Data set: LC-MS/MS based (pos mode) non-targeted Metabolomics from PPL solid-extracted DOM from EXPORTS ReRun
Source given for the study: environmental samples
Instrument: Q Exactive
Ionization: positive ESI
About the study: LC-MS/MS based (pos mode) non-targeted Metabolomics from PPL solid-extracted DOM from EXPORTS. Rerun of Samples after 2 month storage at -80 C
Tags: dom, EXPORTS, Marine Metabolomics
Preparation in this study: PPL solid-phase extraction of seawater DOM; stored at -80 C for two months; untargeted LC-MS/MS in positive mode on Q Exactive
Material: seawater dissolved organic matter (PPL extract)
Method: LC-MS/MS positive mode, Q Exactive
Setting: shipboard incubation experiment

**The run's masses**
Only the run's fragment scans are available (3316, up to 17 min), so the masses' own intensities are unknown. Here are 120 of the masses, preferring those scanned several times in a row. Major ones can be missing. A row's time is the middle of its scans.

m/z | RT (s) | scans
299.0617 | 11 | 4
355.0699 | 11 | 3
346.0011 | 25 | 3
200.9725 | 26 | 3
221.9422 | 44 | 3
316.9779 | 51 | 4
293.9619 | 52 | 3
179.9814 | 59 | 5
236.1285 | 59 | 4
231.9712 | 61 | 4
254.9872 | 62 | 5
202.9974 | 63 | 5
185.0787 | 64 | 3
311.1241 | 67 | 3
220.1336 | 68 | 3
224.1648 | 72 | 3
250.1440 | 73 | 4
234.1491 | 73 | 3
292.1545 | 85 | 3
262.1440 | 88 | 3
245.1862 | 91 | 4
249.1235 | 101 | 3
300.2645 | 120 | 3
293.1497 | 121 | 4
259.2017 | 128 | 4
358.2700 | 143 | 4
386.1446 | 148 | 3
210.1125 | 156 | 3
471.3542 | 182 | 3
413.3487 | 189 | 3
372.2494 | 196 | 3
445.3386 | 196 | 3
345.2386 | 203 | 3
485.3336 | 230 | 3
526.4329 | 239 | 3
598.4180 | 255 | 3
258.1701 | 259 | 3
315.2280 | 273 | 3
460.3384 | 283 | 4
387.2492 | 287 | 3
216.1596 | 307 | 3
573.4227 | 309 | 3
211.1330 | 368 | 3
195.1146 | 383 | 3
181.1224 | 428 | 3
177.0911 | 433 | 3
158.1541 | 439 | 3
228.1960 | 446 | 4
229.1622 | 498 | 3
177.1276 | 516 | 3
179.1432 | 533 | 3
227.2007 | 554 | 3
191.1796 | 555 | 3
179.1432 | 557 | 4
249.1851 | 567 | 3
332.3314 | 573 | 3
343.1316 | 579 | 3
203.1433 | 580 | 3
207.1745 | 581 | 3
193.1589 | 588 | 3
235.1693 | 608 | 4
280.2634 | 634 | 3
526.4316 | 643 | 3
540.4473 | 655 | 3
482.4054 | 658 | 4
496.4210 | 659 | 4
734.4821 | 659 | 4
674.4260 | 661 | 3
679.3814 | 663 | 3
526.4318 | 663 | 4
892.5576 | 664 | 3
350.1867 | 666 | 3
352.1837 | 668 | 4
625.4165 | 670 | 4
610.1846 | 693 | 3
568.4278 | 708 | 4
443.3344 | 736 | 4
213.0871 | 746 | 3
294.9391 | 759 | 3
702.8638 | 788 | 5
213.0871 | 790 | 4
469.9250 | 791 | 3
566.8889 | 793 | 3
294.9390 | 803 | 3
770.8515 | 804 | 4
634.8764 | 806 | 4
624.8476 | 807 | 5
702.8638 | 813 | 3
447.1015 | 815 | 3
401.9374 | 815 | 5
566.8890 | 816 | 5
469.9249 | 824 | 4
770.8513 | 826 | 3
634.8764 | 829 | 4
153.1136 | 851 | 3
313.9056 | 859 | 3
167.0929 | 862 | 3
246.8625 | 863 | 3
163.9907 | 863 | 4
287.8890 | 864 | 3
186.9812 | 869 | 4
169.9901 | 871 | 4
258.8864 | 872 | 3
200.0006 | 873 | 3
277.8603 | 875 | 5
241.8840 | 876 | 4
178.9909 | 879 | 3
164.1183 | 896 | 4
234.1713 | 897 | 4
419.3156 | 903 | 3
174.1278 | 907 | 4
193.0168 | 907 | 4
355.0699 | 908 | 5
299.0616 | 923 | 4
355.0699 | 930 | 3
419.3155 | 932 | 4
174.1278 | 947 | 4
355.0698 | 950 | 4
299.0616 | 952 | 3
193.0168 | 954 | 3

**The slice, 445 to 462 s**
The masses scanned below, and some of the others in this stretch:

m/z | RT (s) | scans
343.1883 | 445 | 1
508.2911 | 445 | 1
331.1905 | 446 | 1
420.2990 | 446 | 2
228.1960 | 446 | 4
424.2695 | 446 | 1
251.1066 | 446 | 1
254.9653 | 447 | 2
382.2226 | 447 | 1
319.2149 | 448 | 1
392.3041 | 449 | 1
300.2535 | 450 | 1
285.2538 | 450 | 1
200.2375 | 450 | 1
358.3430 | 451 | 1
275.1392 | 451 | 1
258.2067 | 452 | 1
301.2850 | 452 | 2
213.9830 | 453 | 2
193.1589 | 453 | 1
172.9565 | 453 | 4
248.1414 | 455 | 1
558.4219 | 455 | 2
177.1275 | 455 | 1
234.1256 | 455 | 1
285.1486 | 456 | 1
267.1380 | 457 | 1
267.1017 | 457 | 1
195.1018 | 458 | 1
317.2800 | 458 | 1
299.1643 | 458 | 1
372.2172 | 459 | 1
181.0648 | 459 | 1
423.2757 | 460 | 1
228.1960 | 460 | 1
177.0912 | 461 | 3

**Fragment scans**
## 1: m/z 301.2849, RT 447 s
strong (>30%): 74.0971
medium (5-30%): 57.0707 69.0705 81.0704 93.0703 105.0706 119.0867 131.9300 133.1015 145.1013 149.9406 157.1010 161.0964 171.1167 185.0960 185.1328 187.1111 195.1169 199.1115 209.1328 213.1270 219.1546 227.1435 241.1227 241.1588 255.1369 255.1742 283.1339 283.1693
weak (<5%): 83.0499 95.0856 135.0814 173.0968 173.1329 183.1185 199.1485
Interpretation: Ion formula probably C17H37N2O2+. This scan alone may not settle the call. (p = 0.80).
Peaks:
m/z 145.1013 C11H13+
m/z 135.0814 C9H11O+
m/z 133.1015 C10H13+
m/z 119.0867 C9H11+
m/z 105.0706 C8H9+
m/z 95.0856 C7H11+
m/z 93.0703 C7H9+
m/z 83.0499 C5H7O+
m/z 81.0704 C6H9+
m/z 74.0971 C4H12N+
m/z 69.0705 C5H9+
m/z 57.0707 C4H9+

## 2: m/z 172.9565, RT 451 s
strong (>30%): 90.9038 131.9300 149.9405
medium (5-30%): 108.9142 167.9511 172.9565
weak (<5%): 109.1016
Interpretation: Reads as inorganic or metal-containing ion. (p = 0.80)

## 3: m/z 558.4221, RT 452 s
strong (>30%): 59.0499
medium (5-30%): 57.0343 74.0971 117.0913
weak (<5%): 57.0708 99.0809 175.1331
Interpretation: The ion is C27H60NO10+. (p = 0.97).
Peaks:
m/z 175.1331 C9H19O3+
m/z 117.0913 C6H13O2+
m/z 59.0499 C3H7O+
m/z 57.0343 C3H5O+

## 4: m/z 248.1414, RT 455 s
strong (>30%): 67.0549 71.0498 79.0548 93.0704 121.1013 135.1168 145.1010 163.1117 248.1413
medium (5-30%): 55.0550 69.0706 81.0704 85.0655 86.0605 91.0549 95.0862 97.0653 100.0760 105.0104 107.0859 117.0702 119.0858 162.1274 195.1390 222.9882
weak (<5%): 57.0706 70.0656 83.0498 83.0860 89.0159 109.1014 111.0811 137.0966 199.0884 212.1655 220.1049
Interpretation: Fragments with one fitting formula: 137.0966 C9H13O+, 121.1013 C9H13+, 119.0858 C9H11+, 117.0702 C9H9+, 111.0811 C7H11O+, 109.1014 C8H13+, 107.0859 C8H11+, 100.0760 C5H10NO+, 97.0653 C6H9O+, 95.0862 C7H11+, 93.0704 C7H9+, 91.0549 C7H7+, 86.0605 C4H8NO+, 85.0655 C5H9O+, 83.0860 C6H11+, 83.0498 C5H7O+, 81.0704 C6H9+, 79.0548 C6H7+, 71.0498 C4H7O+, 70.0656 C4H8N+, 69.0706 C5H9+, 67.0549 C5H7+, 57.0706 C4H9+. Often a marker: 91.0549 (benzyl or tropylium); isomers are possible.

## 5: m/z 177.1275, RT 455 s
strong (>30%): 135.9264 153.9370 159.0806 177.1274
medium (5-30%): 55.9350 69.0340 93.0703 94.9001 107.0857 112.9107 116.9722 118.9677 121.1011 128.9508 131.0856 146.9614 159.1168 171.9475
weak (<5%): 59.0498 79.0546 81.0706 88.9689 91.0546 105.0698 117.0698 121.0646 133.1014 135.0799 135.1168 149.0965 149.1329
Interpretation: Likely formula C12H16O ([M+H]+, ion C12H17O+). Some main peaks are unassigned, so the spectrum may be mixed.

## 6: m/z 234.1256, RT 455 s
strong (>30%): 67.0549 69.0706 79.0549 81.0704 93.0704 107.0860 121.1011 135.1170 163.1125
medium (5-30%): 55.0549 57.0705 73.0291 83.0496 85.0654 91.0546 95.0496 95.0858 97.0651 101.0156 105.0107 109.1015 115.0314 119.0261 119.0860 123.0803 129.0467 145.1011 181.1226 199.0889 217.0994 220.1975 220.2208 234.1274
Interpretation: Ion formula probably C12H21KNO+. This ion alone may not settle the call. (p = 0.51).
Peaks:
m/z 234.1274 precursor
m/z 217.0994 C12H18KO+
m/z 199.0889 C12H16K+
m/z 163.1125 C11H15O+
m/z 145.1011 C11H13+
m/z 135.1170 C10H15+
m/z 123.0803 C8H11O+
m/z 121.1011 C9H13+
m/z 119.0860 C9H11+
m/z 119.0261 C6H8K+
m/z 109.1015 C8H13+
m/z 107.0860 C8H11+
m/z 105.0107 C5H6K+
m/z 97.0651 C6H9O+
m/z 95.0858 C7H11+
m/z 95.0496 C6H7O+
m/z 93.0704 C7H9+
m/z 91.0546 C7H7+
m/z 85.0654 C5H9O+
m/z 83.0496 C5H7O+
m/z 81.0704 C6H9+
m/z 79.0549 C6H7+
m/z 69.0706 C5H9+
m/z 67.0549 C5H7+
m/z 57.0705 C4H9+
m/z 55.0549 C4H7+

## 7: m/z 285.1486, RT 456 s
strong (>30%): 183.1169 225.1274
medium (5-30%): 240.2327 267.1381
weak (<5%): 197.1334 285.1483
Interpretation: The ion is C18H21O3+. (p = 1.00).
Peaks:
m/z 285.1483 precursor
m/z 267.1381 C18H19O2+
m/z 225.1274 C16H17O+
m/z 183.1169 C14H15+

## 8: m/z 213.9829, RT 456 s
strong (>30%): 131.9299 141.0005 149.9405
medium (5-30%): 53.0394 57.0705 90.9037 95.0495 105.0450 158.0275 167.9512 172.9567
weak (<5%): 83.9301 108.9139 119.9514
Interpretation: Reads as inorganic or metal-containing ion. This scan alone may not settle the call. (p = 0.78)

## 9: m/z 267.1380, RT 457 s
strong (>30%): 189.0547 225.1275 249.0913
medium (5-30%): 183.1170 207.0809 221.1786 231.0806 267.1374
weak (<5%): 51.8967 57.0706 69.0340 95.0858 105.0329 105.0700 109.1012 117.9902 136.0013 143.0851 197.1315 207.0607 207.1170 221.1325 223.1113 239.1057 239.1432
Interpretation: Ion formula probably C18H19O2+. Some main peaks are unassigned, so the spectrum may be mixed.

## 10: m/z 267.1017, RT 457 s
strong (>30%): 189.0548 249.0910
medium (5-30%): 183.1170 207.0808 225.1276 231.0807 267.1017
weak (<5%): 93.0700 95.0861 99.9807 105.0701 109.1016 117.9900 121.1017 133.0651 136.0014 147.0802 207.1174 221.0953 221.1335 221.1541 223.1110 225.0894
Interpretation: The ion is C17H15O3+. (p = 1.00).
Peaks:
m/z 267.1017 precursor
m/z 249.0910 C17H13O2+
m/z 231.0807 C17H11O+
m/z 207.0808 C15H11O+
m/z 189.0548 C11H9O3+
m/z 183.1170 C14H15+

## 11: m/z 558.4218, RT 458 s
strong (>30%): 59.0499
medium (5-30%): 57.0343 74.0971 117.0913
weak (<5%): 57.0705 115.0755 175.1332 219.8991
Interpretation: [M+NH4]+ of C27H56O10, probably PPG (9), CC(O)COC(C)COC(C)COC(C)COC(C)COC(C)COC(C)COC(C)COC(C)CO. (p = 0.86). Likely class: Organooxygen compounds.
Ranked candidates for C27H56O10 [M+NH4]+:
PPG (9), CC(O)COC(C)COC(C)COC(C)COC(C)COC(C)COC(C)COC(C)COC(C)CO, p=0.86
other, p=0.14
Peaks:
m/z 175.1332 C9H19O3+
m/z 117.0913 C6H13O2+
m/z 59.0499 C3H7O+
m/z 57.0343 C3H5O+

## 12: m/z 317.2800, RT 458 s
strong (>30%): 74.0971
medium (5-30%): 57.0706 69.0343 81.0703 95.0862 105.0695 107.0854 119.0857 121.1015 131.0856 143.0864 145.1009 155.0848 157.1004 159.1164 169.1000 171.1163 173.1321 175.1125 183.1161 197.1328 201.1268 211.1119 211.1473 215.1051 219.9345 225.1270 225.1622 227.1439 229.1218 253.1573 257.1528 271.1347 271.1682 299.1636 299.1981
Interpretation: Ion formula probably C17H37N2O3+. This scan alone may not settle the call. (p = 0.77).
Peaks:
m/z 173.1321 C13H17+
m/z 159.1164 C12H15+
m/z 145.1009 C11H13+
m/z 143.0864 C11H11+
m/z 131.0856 C10H11+
m/z 121.1015 C9H13+
m/z 119.0857 C9H11+
m/z 107.0854 C8H11+
m/z 105.0695 C8H9+
m/z 95.0862 C7H11+
m/z 81.0703 C6H9+
m/z 74.0971 C4H12N+
m/z 69.0343 C4H5O+
m/z 57.0706 C4H9+

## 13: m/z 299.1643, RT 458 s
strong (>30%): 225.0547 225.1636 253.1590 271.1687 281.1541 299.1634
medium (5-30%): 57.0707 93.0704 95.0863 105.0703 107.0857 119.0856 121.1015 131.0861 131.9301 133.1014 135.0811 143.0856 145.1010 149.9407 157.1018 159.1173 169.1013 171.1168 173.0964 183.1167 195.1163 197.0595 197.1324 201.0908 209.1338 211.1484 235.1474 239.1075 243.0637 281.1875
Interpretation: The ion is C19H23O3+. (p = 1.00).
Peaks:
m/z 299.1634 precursor
m/z 281.1541 C19H21O2+
m/z 253.1590 C18H21O+
m/z 239.1075 C16H15O2+
m/z 225.1636 C17H21+
m/z 211.1484 C16H19+
m/z 209.1338 C16H17+
m/z 201.0908 C13H13O2+
m/z 197.1324 C15H17+
m/z 197.0595 C13H9O2+
m/z 183.1167 C14H15+
m/z 173.0964 C12H13O+
m/z 171.1168 C13H15+
m/z 169.1013 C13H13+
m/z 159.1173 C12H15+
m/z 157.1018 C12H13+
m/z 145.1010 C11H13+
m/z 143.0856 C11H11+
m/z 135.0811 C9H11O+
m/z 133.1014 C10H13+
m/z 131.0861 C10H11+
m/z 121.1015 C9H13+
m/z 119.0856 C9H11+
m/z 107.0857 C8H11+
m/z 105.0703 C8H9+
m/z 95.0863 C7H11+
m/z 93.0704 C7H9+
m/z 57.0707 C4H9+

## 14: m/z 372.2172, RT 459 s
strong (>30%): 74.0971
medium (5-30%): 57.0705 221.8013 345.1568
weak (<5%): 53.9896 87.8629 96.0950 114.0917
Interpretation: The ion is C22H30NO4+. (p = 0.97).
Peaks:
m/z 74.0971 C4H12N+
m/z 57.0705 C4H9+

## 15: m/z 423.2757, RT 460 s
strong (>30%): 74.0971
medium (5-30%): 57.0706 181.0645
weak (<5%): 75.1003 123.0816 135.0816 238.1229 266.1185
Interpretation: Tentative formulas, best first: C25H35N4O2+, score 0.73. If right, neutral C25H34N4O2, [M+H]+. If C25H35N4O2+: assigned product ions: 266.1185 C17H16NO2+, 181.0645 C13H9O+, 74.0971 C4H12N+, 57.0706 C4H9+.

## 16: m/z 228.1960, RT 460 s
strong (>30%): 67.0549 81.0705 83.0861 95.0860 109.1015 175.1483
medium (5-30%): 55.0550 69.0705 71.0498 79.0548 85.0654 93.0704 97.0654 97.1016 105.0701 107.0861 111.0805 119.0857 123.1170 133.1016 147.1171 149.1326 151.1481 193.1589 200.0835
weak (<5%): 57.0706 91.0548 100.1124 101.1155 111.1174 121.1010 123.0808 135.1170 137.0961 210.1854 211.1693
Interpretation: The ion is C13H26NO2+. (p = 1.00). Likely class: Fatty Acyls.
Peaks:
m/z 193.1589 C13H21O+
m/z 175.1483 C13H19+
m/z 151.1481 C11H19+
m/z 149.1326 C11H17+
m/z 147.1171 C11H15+
m/z 135.1170 C10H15+
m/z 133.1016 C10H13+
m/z 123.1170 C9H15+
m/z 119.0857 C9H11+
m/z 111.0805 C7H11O+
m/z 109.1015 C8H13+
m/z 107.0861 C8H11+
m/z 105.0701 C8H9+
m/z 97.1016 C7H13+
m/z 97.0654 C6H9O+
m/z 95.0860 C7H11+
m/z 93.0704 C7H9+
m/z 91.0548 C7H7+
m/z 85.0654 C5H9O+
m/z 83.0861 C6H11+
m/z 81.0705 C6H9+
m/z 79.0548 C6H7+
m/z 71.0498 C4H7O+
m/z 69.0705 C5H9+
m/z 67.0549 C5H7+
m/z 57.0706 C4H9+
m/z 55.0550 C4H7+

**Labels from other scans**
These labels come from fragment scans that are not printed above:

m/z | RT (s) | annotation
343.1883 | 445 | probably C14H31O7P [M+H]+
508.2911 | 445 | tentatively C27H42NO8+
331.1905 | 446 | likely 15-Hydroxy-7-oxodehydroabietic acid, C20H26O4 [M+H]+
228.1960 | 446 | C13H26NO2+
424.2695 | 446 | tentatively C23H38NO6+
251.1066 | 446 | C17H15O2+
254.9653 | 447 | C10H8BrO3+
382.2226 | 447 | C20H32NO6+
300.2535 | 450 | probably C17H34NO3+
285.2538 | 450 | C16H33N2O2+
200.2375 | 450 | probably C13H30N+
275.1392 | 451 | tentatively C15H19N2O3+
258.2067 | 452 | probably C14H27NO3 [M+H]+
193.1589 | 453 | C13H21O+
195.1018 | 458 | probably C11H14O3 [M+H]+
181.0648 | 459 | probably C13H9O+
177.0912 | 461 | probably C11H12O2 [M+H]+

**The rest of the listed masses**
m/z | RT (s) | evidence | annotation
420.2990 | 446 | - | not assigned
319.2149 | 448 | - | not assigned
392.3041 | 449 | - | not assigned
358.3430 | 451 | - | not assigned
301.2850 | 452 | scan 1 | tentatively C17H37N2O2+
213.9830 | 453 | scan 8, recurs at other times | probably an inorganic or metal-containing ion (perhaps background, or a peak's tail)
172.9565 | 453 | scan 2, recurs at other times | probably an inorganic or metal-containing ion (perhaps background, or a peak's tail)
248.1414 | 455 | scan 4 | not assigned
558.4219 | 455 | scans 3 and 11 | likely PPG (9), C27H56O10 [M+NH4]+, usually a lab contaminant
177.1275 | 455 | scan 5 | probably C12H16O [M+H]+ (the spectrum may be mixed)
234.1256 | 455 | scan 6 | tentatively C12H21KNO+
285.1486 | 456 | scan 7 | C18H21O3+
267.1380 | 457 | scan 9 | tentatively C18H19O2+ (the spectrum may be mixed)
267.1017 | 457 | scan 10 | C17H15O3+
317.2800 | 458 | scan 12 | tentatively C17H37N2O3+
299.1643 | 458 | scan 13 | C19H23O3+
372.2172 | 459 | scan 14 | C22H30NO4+
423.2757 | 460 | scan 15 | not assigned
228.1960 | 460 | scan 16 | C13H26NO2+